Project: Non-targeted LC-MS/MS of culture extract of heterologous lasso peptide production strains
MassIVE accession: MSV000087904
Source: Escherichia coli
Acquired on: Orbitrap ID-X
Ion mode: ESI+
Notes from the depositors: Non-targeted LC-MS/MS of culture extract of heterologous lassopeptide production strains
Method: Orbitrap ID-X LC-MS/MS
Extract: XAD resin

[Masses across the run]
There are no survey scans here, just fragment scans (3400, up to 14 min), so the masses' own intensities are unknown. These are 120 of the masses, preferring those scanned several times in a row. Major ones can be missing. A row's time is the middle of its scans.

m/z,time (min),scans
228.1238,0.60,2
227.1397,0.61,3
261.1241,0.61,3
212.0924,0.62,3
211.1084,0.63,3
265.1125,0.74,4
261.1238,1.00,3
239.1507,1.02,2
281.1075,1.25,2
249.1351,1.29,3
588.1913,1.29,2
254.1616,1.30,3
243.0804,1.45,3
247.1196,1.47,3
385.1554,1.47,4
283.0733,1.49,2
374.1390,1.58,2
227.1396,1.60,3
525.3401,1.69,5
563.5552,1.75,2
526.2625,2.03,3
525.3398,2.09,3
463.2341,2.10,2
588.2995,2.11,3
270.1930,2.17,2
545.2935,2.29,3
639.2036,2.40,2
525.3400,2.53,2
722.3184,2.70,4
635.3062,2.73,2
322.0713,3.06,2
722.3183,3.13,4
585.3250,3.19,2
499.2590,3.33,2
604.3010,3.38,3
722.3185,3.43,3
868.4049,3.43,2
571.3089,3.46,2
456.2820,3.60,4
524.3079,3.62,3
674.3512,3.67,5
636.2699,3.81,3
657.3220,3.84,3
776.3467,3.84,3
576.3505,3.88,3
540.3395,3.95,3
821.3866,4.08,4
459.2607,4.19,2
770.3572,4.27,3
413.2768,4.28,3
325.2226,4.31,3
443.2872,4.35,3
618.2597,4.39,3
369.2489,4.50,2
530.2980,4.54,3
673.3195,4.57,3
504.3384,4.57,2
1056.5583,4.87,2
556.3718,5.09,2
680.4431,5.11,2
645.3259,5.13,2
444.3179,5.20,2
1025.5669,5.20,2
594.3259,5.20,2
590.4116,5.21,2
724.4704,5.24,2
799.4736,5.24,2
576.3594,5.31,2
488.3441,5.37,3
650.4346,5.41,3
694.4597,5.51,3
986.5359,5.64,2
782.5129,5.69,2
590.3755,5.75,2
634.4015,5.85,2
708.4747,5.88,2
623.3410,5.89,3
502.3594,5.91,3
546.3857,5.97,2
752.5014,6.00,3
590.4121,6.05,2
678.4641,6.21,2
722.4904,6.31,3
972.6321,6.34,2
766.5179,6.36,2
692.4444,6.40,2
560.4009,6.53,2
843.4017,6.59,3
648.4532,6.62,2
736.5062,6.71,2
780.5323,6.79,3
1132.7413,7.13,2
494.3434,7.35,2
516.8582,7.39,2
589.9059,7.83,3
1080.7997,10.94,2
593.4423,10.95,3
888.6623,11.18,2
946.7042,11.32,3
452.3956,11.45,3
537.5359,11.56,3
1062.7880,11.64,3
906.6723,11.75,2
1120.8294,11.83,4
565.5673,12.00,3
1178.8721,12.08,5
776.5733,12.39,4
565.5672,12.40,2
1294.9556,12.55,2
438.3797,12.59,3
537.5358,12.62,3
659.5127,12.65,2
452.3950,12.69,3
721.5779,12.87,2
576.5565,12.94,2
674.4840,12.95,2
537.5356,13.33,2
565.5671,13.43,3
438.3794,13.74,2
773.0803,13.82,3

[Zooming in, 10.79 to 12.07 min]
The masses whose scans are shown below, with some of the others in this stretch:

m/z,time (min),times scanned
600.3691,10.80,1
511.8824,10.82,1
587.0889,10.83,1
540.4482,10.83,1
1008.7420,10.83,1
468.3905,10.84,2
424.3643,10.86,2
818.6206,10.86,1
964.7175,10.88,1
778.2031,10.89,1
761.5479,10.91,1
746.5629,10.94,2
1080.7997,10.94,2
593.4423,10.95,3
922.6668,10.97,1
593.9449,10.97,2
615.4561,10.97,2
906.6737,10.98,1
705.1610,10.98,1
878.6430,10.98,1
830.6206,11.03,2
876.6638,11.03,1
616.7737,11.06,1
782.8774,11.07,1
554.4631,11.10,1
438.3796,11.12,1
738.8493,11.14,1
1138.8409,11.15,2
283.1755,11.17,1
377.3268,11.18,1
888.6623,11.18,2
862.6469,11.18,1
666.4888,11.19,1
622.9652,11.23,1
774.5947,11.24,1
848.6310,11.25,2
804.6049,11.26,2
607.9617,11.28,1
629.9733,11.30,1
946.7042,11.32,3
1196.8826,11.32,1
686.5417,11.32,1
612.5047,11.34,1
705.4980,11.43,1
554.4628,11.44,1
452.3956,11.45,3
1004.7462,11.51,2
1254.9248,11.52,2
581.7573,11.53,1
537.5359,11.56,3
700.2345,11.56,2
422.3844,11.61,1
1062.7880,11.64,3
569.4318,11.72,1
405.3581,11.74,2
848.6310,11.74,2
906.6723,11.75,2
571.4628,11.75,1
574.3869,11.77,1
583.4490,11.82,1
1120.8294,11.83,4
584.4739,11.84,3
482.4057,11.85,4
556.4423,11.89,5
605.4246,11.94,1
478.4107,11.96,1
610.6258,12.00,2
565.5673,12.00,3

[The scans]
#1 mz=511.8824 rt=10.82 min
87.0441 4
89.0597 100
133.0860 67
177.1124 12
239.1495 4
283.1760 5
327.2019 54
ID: Fragments with one fitting formula: 89.0597 C4H9O2+. Commonly read as 89.0597 (polyethylene glycol unit), though other structures fit. No confident formula. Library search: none.

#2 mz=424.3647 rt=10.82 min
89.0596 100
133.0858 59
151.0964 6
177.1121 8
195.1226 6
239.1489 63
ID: [M+NH4]+ of C22H46O6; probably Laureth-5, CCCCCCCCCCCCOCCOCCOCCOCCOCCO or a near isomer. (p = 0.78). Likely class: Organooxygen compounds.
Ranked candidates for C22H46O6 [M+NH4]+:
- Laureth-5, CCCCCCCCCCCCOCCOCCOCCOCCOCCO (27%)
- CCCCCCCCCCC(C)OCCOCCOCCOCCOCCO (17%)
- CCCCCCCCCC(CC)OCCOCCOCCOCCOCCO (9%)
- CCCCCCCC(CCCC)OCCOCCOCCOCCOCCO (4%)
- none of these (43%)
Annotated peaks:
- 239.1489: C10H23O6+ loss of C12H27N
- 195.1226: C8H19O5+
- 151.0964: C6H15O4+

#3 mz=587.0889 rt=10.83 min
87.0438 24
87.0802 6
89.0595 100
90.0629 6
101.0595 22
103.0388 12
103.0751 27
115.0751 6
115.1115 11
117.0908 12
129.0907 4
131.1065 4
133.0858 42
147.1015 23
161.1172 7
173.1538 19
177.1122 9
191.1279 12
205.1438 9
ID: Ion C23H23O18+; neutral C23H22O18, RDBE 13; structure open.
Annotated peaks:
- 147.1015: C7H15O3+
- 131.1065: C7H15O2+
- 129.0907: C7H13O2+
- 117.0908: C6H13O2+
- 115.1115: C7H15O+
- 115.0751: C6H11O2+
- 103.0751: C5H11O2+
- 103.0388: C4H7O3+
- 101.0595: C5H9O2+
- 89.0595: C4H9O2+
- 87.0802: C5H11O+
- 87.0438: C4H7O2+

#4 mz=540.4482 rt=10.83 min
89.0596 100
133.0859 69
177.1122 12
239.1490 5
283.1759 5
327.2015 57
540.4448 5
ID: Tentatively CCCCCCCCCCCCCCOCCOCCOCCOCCOCCOCCOCCO or a related isomer (C28H58O8, [M+NH4]+). (p = 0.61). Likely class: Organooxygen compounds.
Annotated peaks:
- 540.4448: C28H62NO8+ precursor
- 327.2015: C14H31O8+
- 283.1759: C12H27O7+
- 239.1490: C10H23O6+

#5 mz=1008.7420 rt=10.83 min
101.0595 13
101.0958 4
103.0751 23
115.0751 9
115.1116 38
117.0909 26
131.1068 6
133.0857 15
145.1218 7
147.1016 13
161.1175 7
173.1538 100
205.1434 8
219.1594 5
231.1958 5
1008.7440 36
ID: Fragments with one fitting formula: 173.1538 C10H21O2+, 161.1175 C8H17O3+, 147.1016 C7H15O3+, 131.1068 C7H15O2+, 117.0909 C6H13O2+. No confident formula. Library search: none.

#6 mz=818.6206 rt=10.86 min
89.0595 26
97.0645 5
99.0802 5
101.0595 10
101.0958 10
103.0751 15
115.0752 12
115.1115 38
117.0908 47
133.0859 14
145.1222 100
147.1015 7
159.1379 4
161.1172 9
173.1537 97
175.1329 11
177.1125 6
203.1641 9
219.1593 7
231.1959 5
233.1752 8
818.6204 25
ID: Ion C41H88NO14+, likely [M+NH4]+ of C41H84O14; structure open. A better scan would help confirm this. (p = 0.72).
Ranked candidates for C41H84O14 [M+NH4]+:
- CCCCCCCCCCCCCCCOCCOCCOCCOCCOCCOCCOCCOCCOCCOCCOCCOCCOCCO (37%)
- none of these (63%)
Annotated peaks:
- 818.6204: C41H88NO14+ precursor
- 233.1752: C12H25O4+
- 231.1959: C13H27O3+
- 219.1593: C11H23O4+
- 203.1641: C11H23O3+
- 177.1125: C8H17O4+
- 175.1329: C9H19O3+
- 173.1537: C10H21O2+
- 161.1172: C8H17O3+
- 159.1379: C9H19O2+
- 147.1015: C7H15O3+
- 145.1222: C8H17O2+
- 117.0908: C6H13O2+
- 115.1115: C7H15O+
- 115.0752: C6H11O2+
- 103.0751: C5H11O2+
- 101.0958: C6H13O+
- 101.0595: C5H9O2+
- 99.0802: C6H11O+
- 97.0645: C6H9O+
- 89.0595: C4H9O2+

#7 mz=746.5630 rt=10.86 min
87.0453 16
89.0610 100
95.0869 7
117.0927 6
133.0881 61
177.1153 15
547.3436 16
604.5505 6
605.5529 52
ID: Tentative composition C37H80NO13+. A better scan would help confirm this.

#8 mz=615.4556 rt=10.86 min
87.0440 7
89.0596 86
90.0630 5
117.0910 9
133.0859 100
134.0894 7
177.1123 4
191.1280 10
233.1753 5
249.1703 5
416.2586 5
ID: Fragments with one fitting formula: 117.0910 C6H13O2+, 89.0596 C4H9O2+, 87.0440 C4H7O2+. Commonly read as 89.0596 (polyethylene glycol unit), though other structures fit. No confident formula. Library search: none.

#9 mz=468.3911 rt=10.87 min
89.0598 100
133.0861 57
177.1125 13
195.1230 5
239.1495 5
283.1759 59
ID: Ion C24H54NO7+, likely [M+NH4]+ of C24H50O7; structure open. (p = 0.84). Likely class: Organooxygen compounds.
Ranked candidates for C24H50O7 [M+NH4]+:
- Hexaethylene glycol monododecyl ether, CCCCCCCCCCCCOCCOCCOCCOCCOCCOCCO (38%)
- CCCCCCCCCCC(C)OCCOCCOCCOCCOCCOCCO (in silico) (5%)
- none of these (57%)
Annotated peaks:
- 283.1759: C12H27O7+ loss of C12H27N
- 239.1495: C10H23O6+
- 195.1230: C8H19O5+

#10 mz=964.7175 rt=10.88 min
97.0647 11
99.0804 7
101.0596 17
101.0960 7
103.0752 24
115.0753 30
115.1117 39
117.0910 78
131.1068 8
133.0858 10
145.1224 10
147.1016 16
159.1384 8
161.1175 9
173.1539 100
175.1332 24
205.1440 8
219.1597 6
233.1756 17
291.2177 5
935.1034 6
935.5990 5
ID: Fragments with one fitting formula: 173.1539 C10H21O2+, 161.1175 C8H17O3+, 159.1384 C9H19O2+, 147.1016 C7H15O3+, 145.1224 C8H17O2+, 131.1068 C7H15O2+, 117.0910 C6H13O2+, 115.1117 C7H15O+, 115.0753 C6H11O2+, 103.0752 C5H11O2+, 101.0960 C6H13O+, 101.0596 C5H9O2+, 99.0804 C6H11O+, 97.0647 C6H9O+. No confident formula. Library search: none.

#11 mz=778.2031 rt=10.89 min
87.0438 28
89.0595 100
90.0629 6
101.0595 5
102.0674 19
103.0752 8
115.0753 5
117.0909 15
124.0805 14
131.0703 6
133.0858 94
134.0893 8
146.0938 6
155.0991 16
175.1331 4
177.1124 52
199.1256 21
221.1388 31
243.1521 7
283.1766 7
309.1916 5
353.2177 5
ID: Fragments with one fitting formula: 131.0703 C6H11O3+, 117.0909 C6H13O2+, 115.0753 C6H11O2+, 103.0752 C5H11O2+, 89.0595 C4H9O2+, 87.0438 C4H7O2+. Commonly read as 89.0595 (polyethylene glycol unit), though other structures fit. No confident formula. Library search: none.

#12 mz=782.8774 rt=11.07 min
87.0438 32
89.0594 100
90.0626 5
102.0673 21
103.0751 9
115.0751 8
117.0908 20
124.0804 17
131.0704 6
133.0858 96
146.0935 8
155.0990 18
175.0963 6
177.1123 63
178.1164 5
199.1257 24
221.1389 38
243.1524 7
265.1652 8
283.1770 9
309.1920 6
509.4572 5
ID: Fragments with one fitting formula: 131.0704 C6H11O3+, 89.0594 C4H9O2+, 87.0438 C4H7O2+. Commonly read as 89.0594 (polyethylene glycol unit), though other structures fit. No confident formula. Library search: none.

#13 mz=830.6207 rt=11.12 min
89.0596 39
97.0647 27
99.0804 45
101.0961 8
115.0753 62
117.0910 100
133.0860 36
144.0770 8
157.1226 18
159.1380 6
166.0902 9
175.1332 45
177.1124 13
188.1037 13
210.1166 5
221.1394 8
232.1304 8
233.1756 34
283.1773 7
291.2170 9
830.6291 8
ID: Tentative composition C42H88NO14+. This spectrum alone may not be enough to confirm it. (p = 0.53).
Ranked candidates for C42H84O14 [M+NH4]+:
- CCCCCCCCCCCCCCCCCC(=O)OCCOCCOCCOCCOCCOCCOCCOCCOCCOCCOCCOCCO (32%)
- none of these (68%)
Annotated peaks:
- 830.6291: C42H88NO14+ precursor
- 291.2170: C15H31O5+
- 233.1756: C12H25O4+
- 221.1394: C10H21O5+
- 177.1124: C8H17O4+
- 175.1332: C9H19O3+
- 159.1380: C9H19O2+
- 157.1226: C9H17O2+
- 117.0910: C6H13O2+
- 115.0753: C6H11O2+
- 101.0961: C6H13O+
- 99.0804: C6H11O+
- 97.0647: C6H9O+
- 89.0596: C4H9O2+

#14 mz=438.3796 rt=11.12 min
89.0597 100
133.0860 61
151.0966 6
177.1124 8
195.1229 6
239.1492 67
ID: Ion C23H52NO6+, likely [M+NH4]+ of C23H48O6; structure open. (p = 0.89). Likely class: Organooxygen compounds.
Ranked candidates for C23H48O6 [M+NH4]+:
- 2-[2-[2-[2-(2-tridecoxyethoxy)ethoxy]ethoxy]ethoxy]ethanol, CCCCCCCCCCCCCOCCOCCOCCOCCOCCO (20%)
- CCCCCCCCCCCC(C)OCCOCCOCCOCCOCCO (in silico) (11%)
- none of these (69%)
Annotated peaks:
- 239.1492: C10H23O6+ loss of C13H29N
- 195.1229: C8H19O5+
- 151.0966: C6H15O4+

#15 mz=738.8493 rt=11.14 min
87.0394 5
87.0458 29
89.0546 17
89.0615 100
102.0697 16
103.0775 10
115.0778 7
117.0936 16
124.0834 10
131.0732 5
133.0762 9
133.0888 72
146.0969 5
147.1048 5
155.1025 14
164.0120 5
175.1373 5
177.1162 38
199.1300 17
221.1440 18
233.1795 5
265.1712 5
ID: Fragments with one fitting formula: 146.0969 C10H12N+. No confident formula. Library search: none.

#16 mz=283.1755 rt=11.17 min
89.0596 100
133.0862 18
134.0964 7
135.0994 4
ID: Ion formula C12H27O7+; adduct and structure open. (p = 1.00). Likely class: Organooxygen compounds. Possibly formed in the source.
Annotated peaks:
- 89.0596: C4H9O2+ loss of C8H18O5

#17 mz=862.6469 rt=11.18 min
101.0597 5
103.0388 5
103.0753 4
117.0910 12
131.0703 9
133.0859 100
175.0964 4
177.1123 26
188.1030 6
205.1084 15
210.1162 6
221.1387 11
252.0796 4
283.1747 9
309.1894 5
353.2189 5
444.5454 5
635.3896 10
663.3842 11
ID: Tentatively CCCCCCCCCCCCCCCOCCOCCOCCOCCOCCOCCOCCOCCOCCOCCOCCOCCOCCOCCO or a related isomer (C43H88O15, [M+NH4]+). (p = 0.51). Likely class: Organooxygen compounds.
Annotated peaks:
- 283.1747: C12H27O7+
- 221.1387: C10H21O5+
- 177.1123: C8H17O4+
- 175.0964: C8H15O4+
- 131.0703: C6H11O3+
- 117.0910: C6H13O2+
- 103.0753: C5H11O2+
- 103.0388: C4H7O3+
- 101.0597: C5H9O2+

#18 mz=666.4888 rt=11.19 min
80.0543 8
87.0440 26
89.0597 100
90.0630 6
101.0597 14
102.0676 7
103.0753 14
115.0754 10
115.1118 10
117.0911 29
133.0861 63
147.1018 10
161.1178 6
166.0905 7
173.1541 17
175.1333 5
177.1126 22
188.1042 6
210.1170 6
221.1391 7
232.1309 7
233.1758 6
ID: Fragments with one fitting formula: 173.1541 C10H21O2+, 161.1178 C8H17O3+, 147.1018 C7H15O3+, 117.0911 C6H13O2+, 115.1118 C7H15O+, 115.0754 C6H11O2+, 103.0753 C5H11O2+, 101.0597 C5H9O2+, 89.0597 C4H9O2+, 87.0440 C4H7O2+. Commonly read as 89.0597 (polyethylene glycol unit), though other structures fit. No confident formula. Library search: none.

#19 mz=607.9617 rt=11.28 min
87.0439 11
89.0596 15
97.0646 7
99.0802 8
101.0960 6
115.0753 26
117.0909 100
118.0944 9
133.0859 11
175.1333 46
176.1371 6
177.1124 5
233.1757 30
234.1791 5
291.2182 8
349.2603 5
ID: Fragments with one fitting formula: 117.0909 C6H13O2+, 115.0753 C6H11O2+, 101.0960 C6H13O+, 89.0596 C4H9O2+, 87.0439 C4H7O2+. No confident formula. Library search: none.

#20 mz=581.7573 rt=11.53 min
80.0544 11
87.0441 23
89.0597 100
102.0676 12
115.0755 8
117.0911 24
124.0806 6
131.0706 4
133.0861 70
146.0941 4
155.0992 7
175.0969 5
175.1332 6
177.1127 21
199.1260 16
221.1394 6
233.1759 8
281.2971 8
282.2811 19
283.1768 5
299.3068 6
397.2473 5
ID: Fragments with one fitting formula: 117.0911 C6H13O2+, 115.0755 C6H11O2+, 89.0597 C4H9O2+, 87.0441 C4H7O2+. Commonly read as 89.0597 (polyethylene glycol unit), though other structures fit. No confident formula. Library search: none.

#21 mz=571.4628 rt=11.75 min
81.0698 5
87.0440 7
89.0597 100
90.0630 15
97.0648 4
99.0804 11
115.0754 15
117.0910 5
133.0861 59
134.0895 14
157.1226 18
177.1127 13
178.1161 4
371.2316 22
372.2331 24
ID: Tentative composition C29H64NO9+. What was isolated is the M+1 isotope of that ion. (p = 0.71)

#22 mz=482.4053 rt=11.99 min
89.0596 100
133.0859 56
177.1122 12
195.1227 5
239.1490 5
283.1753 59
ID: Ion C25H56NO7+, likely [M+NH4]+ of C25H52O7; structure open. (p = 0.89). Likely class: Organooxygen compounds.
Ranked candidates for C25H52O7 [M+NH4]+:
- CCCCCCCCCCCCCOCCOCCOCCOCCOCCOCCO (27%)
- CCCCCCCCCCCC(C)OCCOCCOCCOCCOCCOCCO (in silico) (8%)
- none of these (65%)
Annotated peaks:
- 283.1753: C12H27O7+ loss of C13H29N
- 239.1490: C10H23O6+
- 195.1227: C8H19O5+

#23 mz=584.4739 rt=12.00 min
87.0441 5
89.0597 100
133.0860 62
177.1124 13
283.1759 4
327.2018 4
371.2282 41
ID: Tentatively CCCCCCCCCCCCCCOCCOCCOCCOCCOCCOCCOCCOCCO or a related isomer (C30H62O9, [M+NH4]+). (p = 0.60). Likely class: Organooxygen compounds.
Annotated peaks:
- 371.2282: C16H35O9+
- 327.2018: C14H31O8+
- 283.1759: C12H27O7+
- 177.1124: C8H17O4+
- 89.0597: C4H9O2+
- 87.0441: C4H7O2+

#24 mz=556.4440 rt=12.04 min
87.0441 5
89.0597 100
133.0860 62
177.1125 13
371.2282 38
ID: [M+NH4]+ of C28H58O9; probably Octaethylene glycol monododecyl ether, CCCCCCCCCCCCOCCOCCOCCOCCOCCOCCOCCOCCO or a near isomer. (p = 0.75). Likely class: Organooxygen compounds.
Annotated peaks:
- 371.2282: C16H35O9+ loss of C12H27N
- 177.1125: C8H17O4+
- 89.0597: C4H9O2+
- 87.0441: C4H7O2+

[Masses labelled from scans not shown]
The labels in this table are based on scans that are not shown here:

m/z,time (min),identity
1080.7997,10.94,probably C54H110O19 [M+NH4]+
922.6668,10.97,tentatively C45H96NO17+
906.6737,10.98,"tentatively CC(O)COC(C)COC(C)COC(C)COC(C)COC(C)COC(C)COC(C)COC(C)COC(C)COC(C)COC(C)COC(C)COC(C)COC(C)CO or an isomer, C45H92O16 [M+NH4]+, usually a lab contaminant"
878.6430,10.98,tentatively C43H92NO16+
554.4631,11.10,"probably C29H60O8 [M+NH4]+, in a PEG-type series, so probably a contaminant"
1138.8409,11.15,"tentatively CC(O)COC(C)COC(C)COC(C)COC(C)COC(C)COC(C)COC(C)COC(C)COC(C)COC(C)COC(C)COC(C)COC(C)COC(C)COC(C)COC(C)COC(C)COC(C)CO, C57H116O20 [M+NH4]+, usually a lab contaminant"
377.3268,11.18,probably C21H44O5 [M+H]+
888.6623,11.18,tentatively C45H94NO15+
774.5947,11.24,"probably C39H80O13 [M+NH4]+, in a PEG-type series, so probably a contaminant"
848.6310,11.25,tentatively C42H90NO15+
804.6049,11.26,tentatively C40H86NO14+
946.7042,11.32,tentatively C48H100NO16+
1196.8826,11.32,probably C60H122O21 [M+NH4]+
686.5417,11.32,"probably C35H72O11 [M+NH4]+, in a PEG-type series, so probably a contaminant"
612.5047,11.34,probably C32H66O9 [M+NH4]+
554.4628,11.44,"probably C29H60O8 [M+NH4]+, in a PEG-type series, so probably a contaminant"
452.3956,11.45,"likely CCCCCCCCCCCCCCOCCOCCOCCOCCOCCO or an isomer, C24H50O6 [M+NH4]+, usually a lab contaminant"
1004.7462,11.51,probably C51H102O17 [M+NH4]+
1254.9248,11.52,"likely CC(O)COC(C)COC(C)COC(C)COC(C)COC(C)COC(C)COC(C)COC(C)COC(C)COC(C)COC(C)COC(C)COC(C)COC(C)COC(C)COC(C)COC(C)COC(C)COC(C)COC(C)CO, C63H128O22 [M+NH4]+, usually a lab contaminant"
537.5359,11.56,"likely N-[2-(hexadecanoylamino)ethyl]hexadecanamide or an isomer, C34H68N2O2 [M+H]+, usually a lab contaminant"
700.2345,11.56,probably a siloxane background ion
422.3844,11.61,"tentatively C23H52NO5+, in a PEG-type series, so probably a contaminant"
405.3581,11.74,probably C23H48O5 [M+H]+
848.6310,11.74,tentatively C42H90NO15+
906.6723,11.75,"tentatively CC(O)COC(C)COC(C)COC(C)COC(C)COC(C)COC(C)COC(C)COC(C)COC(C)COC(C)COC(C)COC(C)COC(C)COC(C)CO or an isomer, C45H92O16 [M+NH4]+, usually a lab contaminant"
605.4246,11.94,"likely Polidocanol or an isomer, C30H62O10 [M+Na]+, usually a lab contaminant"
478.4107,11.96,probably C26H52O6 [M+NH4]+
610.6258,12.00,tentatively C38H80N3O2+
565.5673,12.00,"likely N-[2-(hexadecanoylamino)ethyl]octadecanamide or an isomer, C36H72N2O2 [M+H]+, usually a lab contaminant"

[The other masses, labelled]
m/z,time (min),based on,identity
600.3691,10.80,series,"probably a PEG-type polymer or detergent, in a series 44.026 Da apart in neutral mass"
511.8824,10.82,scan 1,unlabelled
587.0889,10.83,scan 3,C23H23O18+
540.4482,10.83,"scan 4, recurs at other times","tentatively CCCCCCCCCCCCCCOCCOCCOCCOCCOCCOCCOCCO or an isomer, C28H58O8 [M+NH4]+, usually a lab contaminant (perhaps background, or a peak's tail)"
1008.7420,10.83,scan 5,unlabelled
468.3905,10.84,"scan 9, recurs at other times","probably C24H50O7 [M+NH4]+ (perhaps background, or a peak's tail)"
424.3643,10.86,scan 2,"likely Laureth-5 or an isomer, C22H46O6 [M+NH4]+, usually a lab contaminant"
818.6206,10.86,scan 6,probably C41H84O14 [M+NH4]+
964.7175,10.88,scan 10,unlabelled
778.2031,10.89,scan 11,unlabelled
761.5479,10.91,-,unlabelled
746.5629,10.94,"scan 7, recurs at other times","tentatively C37H80NO13+ (perhaps background, or a peak's tail)"
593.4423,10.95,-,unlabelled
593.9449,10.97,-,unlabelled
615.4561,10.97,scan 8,unlabelled
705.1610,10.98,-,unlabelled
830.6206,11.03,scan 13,tentatively C42H88NO14+
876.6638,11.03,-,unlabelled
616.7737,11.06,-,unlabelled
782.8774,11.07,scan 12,unlabelled
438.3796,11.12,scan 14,probably C23H48O6 [M+NH4]+
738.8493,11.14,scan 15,unlabelled
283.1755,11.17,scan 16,C12H27O7+
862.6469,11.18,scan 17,"tentatively CCCCCCCCCCCCCCCOCCOCCOCCOCCOCCOCCOCCOCCOCCOCCOCCOCCOCCOCCO or an isomer, C43H88O15 [M+NH4]+, usually a lab contaminant"
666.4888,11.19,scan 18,unlabelled
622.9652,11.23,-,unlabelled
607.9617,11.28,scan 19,unlabelled
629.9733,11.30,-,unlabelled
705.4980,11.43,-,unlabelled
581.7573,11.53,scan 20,unlabelled
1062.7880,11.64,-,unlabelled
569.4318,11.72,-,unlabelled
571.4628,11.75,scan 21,perhaps an isotope peak of C29H64NO9+
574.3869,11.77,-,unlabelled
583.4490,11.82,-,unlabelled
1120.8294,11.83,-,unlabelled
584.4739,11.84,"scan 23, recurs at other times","tentatively CCCCCCCCCCCCCCOCCOCCOCCOCCOCCOCCOCCOCCO or an isomer, C30H62O9 [M+NH4]+, usually a lab contaminant (perhaps background, or a peak's tail)"
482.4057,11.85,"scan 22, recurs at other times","probably C25H52O7 [M+NH4]+ (perhaps background, or a peak's tail)"
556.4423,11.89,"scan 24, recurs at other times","likely Octaethylene glycol monododecyl ether or an isomer, C28H58O9 [M+NH4]+, usually a lab contaminant (perhaps background, or a peak's tail)"